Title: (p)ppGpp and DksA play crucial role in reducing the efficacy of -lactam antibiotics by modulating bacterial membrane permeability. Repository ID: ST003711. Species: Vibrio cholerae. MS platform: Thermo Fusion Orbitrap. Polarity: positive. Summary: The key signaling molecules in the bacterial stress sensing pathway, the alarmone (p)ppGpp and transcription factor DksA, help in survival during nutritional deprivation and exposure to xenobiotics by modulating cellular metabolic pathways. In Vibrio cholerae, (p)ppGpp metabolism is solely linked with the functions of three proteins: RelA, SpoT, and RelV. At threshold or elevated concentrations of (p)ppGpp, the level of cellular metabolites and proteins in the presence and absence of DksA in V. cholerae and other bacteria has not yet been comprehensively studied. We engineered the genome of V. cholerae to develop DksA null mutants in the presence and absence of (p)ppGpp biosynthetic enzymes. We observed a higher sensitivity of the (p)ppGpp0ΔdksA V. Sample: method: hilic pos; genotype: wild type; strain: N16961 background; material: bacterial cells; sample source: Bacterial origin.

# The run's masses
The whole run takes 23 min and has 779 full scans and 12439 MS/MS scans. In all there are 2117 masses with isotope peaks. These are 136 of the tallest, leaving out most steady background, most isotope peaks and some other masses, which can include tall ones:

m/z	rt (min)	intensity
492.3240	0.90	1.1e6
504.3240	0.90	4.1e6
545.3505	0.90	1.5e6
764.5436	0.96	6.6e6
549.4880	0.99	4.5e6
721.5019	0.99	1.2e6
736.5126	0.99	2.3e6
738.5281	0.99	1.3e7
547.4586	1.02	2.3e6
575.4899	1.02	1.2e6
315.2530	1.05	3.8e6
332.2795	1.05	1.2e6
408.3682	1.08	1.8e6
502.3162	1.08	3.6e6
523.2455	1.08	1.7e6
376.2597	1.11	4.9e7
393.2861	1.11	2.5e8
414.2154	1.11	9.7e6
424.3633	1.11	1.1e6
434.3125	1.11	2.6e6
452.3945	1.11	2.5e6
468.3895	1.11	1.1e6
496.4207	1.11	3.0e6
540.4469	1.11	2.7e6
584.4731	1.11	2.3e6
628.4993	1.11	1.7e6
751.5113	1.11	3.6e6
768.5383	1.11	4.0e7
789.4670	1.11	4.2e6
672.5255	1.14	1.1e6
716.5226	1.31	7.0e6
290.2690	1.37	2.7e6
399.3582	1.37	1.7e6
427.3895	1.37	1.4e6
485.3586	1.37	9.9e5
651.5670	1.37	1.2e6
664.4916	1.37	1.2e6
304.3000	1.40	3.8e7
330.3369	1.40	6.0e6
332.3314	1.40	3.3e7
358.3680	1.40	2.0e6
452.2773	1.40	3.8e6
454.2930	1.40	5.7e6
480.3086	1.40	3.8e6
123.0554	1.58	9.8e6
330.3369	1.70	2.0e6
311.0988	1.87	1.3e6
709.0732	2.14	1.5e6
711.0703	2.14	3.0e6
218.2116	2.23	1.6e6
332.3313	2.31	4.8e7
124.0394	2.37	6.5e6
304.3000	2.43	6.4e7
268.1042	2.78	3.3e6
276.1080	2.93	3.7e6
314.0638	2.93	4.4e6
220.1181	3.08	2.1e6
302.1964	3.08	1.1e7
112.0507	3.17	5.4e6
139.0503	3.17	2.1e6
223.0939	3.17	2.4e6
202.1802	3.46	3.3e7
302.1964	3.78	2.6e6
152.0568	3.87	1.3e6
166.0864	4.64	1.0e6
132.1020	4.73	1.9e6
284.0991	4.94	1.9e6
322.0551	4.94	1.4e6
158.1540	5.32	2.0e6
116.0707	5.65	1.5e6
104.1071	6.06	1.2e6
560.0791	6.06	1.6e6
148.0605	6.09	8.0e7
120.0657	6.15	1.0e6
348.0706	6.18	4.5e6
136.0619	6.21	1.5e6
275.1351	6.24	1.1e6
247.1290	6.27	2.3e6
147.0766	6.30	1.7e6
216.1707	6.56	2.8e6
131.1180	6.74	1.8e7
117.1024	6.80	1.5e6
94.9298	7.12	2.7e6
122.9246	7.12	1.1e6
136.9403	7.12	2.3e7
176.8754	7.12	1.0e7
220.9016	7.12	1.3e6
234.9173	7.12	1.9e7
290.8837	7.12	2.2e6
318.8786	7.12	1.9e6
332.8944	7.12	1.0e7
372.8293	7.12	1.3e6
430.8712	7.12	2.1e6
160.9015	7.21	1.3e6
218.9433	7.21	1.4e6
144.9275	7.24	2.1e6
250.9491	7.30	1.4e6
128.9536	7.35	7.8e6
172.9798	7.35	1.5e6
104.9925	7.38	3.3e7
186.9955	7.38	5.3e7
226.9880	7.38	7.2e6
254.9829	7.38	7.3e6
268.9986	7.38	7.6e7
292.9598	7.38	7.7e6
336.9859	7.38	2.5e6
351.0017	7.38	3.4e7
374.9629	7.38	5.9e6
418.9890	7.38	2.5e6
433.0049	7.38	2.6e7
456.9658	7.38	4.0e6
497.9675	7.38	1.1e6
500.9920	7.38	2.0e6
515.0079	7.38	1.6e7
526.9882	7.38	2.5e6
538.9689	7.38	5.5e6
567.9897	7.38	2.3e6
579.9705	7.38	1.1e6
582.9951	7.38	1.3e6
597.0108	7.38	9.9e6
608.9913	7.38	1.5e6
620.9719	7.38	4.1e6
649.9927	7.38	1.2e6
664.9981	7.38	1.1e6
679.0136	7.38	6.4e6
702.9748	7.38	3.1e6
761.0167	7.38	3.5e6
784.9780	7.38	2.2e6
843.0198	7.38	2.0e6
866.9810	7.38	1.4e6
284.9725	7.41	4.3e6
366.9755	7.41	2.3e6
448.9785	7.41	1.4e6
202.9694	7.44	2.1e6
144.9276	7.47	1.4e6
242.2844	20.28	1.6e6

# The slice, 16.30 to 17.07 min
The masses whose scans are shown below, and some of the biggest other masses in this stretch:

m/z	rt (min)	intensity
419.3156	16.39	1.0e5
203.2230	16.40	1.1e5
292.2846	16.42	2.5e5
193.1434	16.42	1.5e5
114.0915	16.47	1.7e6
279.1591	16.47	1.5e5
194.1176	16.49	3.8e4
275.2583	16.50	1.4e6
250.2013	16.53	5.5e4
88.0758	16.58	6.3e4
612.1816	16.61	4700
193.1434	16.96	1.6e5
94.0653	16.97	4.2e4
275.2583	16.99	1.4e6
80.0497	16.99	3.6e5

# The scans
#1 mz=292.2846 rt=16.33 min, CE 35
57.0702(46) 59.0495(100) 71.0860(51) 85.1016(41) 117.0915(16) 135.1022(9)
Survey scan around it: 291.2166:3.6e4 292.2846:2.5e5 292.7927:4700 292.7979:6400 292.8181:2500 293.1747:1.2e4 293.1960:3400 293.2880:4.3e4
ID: Ion C16H38NO3+, likely [M+NH4]+ of C16H34O3; structure open.
Annotated peaks: 57.0702 = C4H9+; 59.0495 = C3H7O+; 71.0860 = C5H11+; 85.1016 = C6H13+; 117.0915 = C6H13O2+; 135.1022 = C6H15O3+

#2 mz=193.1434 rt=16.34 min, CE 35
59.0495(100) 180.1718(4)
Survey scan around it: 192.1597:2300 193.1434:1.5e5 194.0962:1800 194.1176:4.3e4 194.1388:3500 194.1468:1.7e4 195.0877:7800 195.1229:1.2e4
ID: Ion formula C9H21O4+; adduct and structure open.
Annotated peaks: 59.0495 = C3H7O+

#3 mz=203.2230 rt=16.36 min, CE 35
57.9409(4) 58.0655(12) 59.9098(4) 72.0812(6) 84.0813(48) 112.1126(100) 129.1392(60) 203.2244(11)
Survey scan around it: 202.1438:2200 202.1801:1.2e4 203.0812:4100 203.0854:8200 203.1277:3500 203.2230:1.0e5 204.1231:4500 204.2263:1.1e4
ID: [M+H]+ of Spermine (C10H26N4); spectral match. NCCCNCCCCNCCCN. Compound class: Organonitrogen compounds.
Annotated peaks: 58.0655 = C3H8N+; 72.0812 = C4H10N+; 84.0813 = C5H10N+; 129.1392 = C7H17N2+ (C3H10N2 lost); 203.2244 = C10H27N4+ precursor

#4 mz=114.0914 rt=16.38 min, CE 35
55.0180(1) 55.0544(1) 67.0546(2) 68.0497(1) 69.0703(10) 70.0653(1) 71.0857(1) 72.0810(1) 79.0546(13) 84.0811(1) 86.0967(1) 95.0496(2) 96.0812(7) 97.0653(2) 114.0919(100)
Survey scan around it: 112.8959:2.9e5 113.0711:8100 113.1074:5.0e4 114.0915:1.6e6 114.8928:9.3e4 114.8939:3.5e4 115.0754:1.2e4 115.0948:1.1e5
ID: Ion formula C6H12NO+; adduct and structure open.
Annotated peaks: 55.0180 = C3H3O+ (C3H9N lost); 55.0544 = C4H7+ (C2H5NO lost); 67.0546 = C5H7+ (CH5NO lost); 68.0497 = C4H6N+ (C2H6O lost); 69.0703 = C5H9+ (CH3NO lost); 70.0653 = C4H8N+ (C2H4O lost); 71.0857 = C5H11+ (HNCO lost); 72.0810 = C4H10N+ (C2H2O lost); 79.0546 = C6H7+ (H2O + NH3 lost); 84.0811 = C5H10N+ (CH2O lost); 86.0967 = C5H12N+ (CO lost); 96.0812 = C6H10N+ (H2O lost); 97.0653 = C6H9O+ (NH3 lost); 114.0919 = C6H12NO+ precursor

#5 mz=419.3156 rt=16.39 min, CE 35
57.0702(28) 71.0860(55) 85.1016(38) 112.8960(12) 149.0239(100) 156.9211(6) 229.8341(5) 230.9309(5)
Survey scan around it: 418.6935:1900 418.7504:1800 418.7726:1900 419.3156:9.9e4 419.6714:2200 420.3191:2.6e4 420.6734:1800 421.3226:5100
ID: Level 4: C26H43O4+.
Annotated peaks: 57.0702 = C4H9+; 71.0860 = C5H11+; 85.1016 = C6H13+; 149.0239 = C8H5O3+

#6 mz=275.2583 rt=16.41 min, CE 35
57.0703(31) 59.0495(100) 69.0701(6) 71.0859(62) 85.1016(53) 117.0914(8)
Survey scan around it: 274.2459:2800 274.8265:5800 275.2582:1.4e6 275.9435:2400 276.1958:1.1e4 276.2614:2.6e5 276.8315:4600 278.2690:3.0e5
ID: Ion C16H35O3+, likely [M+H]+ of C16H34O3; structure open.
Possible structures for C16H34O3 [M+H]+ (probability): 1-(1-decoxypropan-2-yloxy)propan-2-ol, CCCCCCCCCCOCC(C)OCC(C)O (11%); CC(C)CCCC(C)CCOCC(C)OCC(C)O (in silico) (8%); other (81%)
Annotated peaks: 57.0703 = C4H9+; 59.0495 = C3H7O+; 69.0701 = C5H9+; 71.0859 = C5H11+; 85.1016 = C6H13+; 117.0914 = C6H13O2+

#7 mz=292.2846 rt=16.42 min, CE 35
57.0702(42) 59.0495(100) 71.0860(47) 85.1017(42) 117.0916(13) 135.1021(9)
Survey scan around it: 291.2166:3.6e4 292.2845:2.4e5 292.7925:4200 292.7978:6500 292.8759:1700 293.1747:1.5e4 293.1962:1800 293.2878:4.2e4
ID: Ion C16H38NO3+, likely [M+NH4]+ of C16H34O3; structure open.
Annotated peaks: 57.0702 = C4H9+; 59.0495 = C3H7O+; 71.0860 = C5H11+; 85.1017 = C6H13+; 117.0916 = C6H13O2+; 135.1021 = C6H15O3+

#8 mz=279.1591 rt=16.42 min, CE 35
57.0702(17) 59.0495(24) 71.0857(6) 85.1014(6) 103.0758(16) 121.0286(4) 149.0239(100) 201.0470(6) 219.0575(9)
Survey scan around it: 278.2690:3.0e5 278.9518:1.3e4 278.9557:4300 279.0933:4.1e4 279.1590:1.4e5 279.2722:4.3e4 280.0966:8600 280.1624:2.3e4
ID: Ion C16H23O4+, likely [M+H]+ of C16H22O4; structure open. Class: Benzene and substituted derivatives.
Annotated peaks: 57.0702 = C4H9+; 59.0495 = C3H7O+; 71.0857 = C5H11+; 85.1014 = C6H13+; 103.0758 = C5H11O2+; 121.0286 = C7H5O2+; 149.0239 = C8H5O3+

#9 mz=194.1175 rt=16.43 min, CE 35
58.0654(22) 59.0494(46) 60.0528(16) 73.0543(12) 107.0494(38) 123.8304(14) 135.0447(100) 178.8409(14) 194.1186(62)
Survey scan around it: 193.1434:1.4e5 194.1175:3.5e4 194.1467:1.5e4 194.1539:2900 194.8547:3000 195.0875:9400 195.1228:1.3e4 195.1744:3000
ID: Neutral losses: C3H9N to 135.0447. Fragments with one fitting formula: 107.0494 C7H7O+, 59.0494 C3H7O+, 58.0654 C3H8N+.

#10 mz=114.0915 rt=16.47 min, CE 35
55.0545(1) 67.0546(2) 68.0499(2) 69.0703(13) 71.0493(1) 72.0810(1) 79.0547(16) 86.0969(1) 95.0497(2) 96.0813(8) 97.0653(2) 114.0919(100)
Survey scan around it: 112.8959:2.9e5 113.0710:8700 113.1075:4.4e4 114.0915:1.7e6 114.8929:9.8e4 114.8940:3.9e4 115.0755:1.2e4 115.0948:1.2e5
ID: Ion formula C6H12NO+; adduct and structure open.
Annotated peaks: 55.0545 = C4H7+ (C2H5NO lost); 67.0546 = C5H7+ (CH5NO lost); 68.0499 = C4H6N+ (C2H6O lost); 69.0703 = C5H9+ (CH3NO lost); 71.0493 = C4H7O+ (C2H5N lost); 72.0810 = C4H10N+ (C2H2O lost); 79.0547 = C6H7+ (H2O + NH3 lost); 86.0969 = C5H12N+ (CO lost); 96.0813 = C6H10N+ (H2O lost); 97.0653 = C6H9O+ (NH3 lost); 114.0919 = C6H12NO+ precursor

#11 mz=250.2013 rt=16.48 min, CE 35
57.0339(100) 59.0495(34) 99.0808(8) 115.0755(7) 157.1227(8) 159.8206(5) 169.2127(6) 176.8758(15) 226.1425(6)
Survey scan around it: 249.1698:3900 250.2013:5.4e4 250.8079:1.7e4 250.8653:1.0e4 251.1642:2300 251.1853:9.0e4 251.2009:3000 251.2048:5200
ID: Tentative composition C12H28NO4+.
Annotated peaks: 57.0339 = C3H5O+; 59.0495 = C3H7O+; 99.0808 = C6H11O+; 115.0755 = C6H11O2+; 157.1227 = C9H17O2+

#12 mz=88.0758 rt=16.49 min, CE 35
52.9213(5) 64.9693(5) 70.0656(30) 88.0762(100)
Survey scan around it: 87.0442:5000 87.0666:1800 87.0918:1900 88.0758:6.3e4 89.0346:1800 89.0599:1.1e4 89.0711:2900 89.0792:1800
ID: Ion C4H10NO+, likely [M+H]+ of C4H9NO; structure open.
Possible structures for C4H9NO [M+H]+ (probability): 2-(1-Aziridinyl)ethanol, OCCN1CC1 (32%); (1-methylaziridin-2-yl)methanol, CN1CC1CO (6%); 1-(methylamino)prop-2-en-1-ol, C=CC(O)NC (4%); other (58%)
Annotated peaks: 70.0656 = C4H8N+ (H2O lost); 88.0762 = C4H10NO+ precursor

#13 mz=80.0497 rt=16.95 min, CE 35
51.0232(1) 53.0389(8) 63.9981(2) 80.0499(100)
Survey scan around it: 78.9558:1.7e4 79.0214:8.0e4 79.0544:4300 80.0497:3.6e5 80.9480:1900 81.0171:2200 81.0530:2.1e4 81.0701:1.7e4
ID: Ion formula C5H6N+; adduct and structure open.
Annotated peaks: 51.0232 = C4H3+ (CH3N lost); 53.0389 = C4H5+ (HCN lost); 80.0499 = C5H6N+ precursor

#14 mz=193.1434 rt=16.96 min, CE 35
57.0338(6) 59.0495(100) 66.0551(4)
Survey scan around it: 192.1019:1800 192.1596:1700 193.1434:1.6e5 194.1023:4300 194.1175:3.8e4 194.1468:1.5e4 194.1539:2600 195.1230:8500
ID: Ion formula C9H21O4+; adduct and structure open.
Possible structures for C9H20O4 [M+H]+ (probability): 2-[2-(2-hydroxypropoxy)propoxy]propan-1-ol, CC(O)COC(C)COC(C)CO (26%); CC(CO)OCCCOCCCO (in silico) (4%); CCOCCC(OCC)OCCO (in silico) (3%); other (67%)
Annotated peaks: 57.0338 = C3H5O+; 59.0495 = C3H7O+

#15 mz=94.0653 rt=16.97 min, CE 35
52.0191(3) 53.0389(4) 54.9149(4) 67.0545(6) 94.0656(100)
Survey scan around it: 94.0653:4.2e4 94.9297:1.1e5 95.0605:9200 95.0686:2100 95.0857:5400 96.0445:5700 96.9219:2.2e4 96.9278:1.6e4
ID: Ion formula C6H8N+; adduct and structure open.
Annotated peaks: 52.0191 = C3H2N+ (C3H6 lost); 53.0389 = C4H5+ (C2H3N lost); 67.0545 = C5H7+ (HCN lost); 94.0656 = C6H8N+ precursor

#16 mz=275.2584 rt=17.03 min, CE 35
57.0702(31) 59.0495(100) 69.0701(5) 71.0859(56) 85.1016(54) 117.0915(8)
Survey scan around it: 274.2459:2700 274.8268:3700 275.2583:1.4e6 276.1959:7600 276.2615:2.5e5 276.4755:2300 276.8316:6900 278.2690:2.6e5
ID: Ion C16H35O3+, likely [M+H]+ of C16H34O3; structure open.
Possible structures for C16H34O3 [M+H]+ (probability): 1-(1-decoxypropan-2-yloxy)propan-2-ol, CCCCCCCCCCOCC(C)OCC(C)O (11%); CC(C)CCCC(C)CCOCC(C)OCC(C)O (in silico) (8%); other (81%)
Annotated peaks: 57.0702 = C4H9+; 59.0495 = C3H7O+; 69.0701 = C5H9+; 71.0859 = C5H11+; 85.1016 = C6H13+; 117.0915 = C6H13O2+

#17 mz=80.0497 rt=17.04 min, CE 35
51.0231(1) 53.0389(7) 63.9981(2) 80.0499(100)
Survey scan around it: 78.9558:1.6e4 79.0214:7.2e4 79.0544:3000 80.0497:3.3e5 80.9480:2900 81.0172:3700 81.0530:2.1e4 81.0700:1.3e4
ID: Ion formula C5H6N+; adduct and structure open. Possibly formed in the source.
Annotated peaks: 51.0231 = C4H3+ (CH3N lost); 53.0389 = C4H5+ (HCN lost); 80.0499 = C5H6N+ precursor

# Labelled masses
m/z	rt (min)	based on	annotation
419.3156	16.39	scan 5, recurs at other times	C26H43O4+ (perhaps background, or a peak's tail)
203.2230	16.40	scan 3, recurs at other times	putatively Spermine, C10H26N4 [M+H]+ (perhaps background, or a peak's tail)
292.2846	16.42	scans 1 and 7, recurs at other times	probably C16H34O3 [M+NH4]+ (perhaps background, or a peak's tail)
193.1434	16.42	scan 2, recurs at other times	C9H21O4+ (perhaps background, or a peak's tail)
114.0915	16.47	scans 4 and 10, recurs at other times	C6H12NO+ (perhaps background, or a peak's tail)
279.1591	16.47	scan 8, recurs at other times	probably C16H22O4 [M+H]+ (perhaps background, or a peak's tail)
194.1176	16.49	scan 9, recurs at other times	unassigned (perhaps background, or a peak's tail)
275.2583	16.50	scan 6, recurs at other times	probably C16H34O3 [M+H]+ (perhaps background, or a peak's tail)
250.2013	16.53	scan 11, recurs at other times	tentatively C12H28NO4+ (perhaps background, or a peak's tail)
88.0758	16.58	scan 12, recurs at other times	probably C4H9NO [M+H]+ (perhaps background, or a peak's tail)
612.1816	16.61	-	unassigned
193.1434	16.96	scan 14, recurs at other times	C9H21O4+ (perhaps background, or a peak's tail)
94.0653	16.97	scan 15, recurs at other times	C6H8N+ (perhaps background, or a peak's tail)
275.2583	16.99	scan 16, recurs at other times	probably C16H34O3 [M+H]+ (perhaps background, or a peak's tail)
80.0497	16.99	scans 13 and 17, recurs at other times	C5H6N+ (perhaps background, or a peak's tail)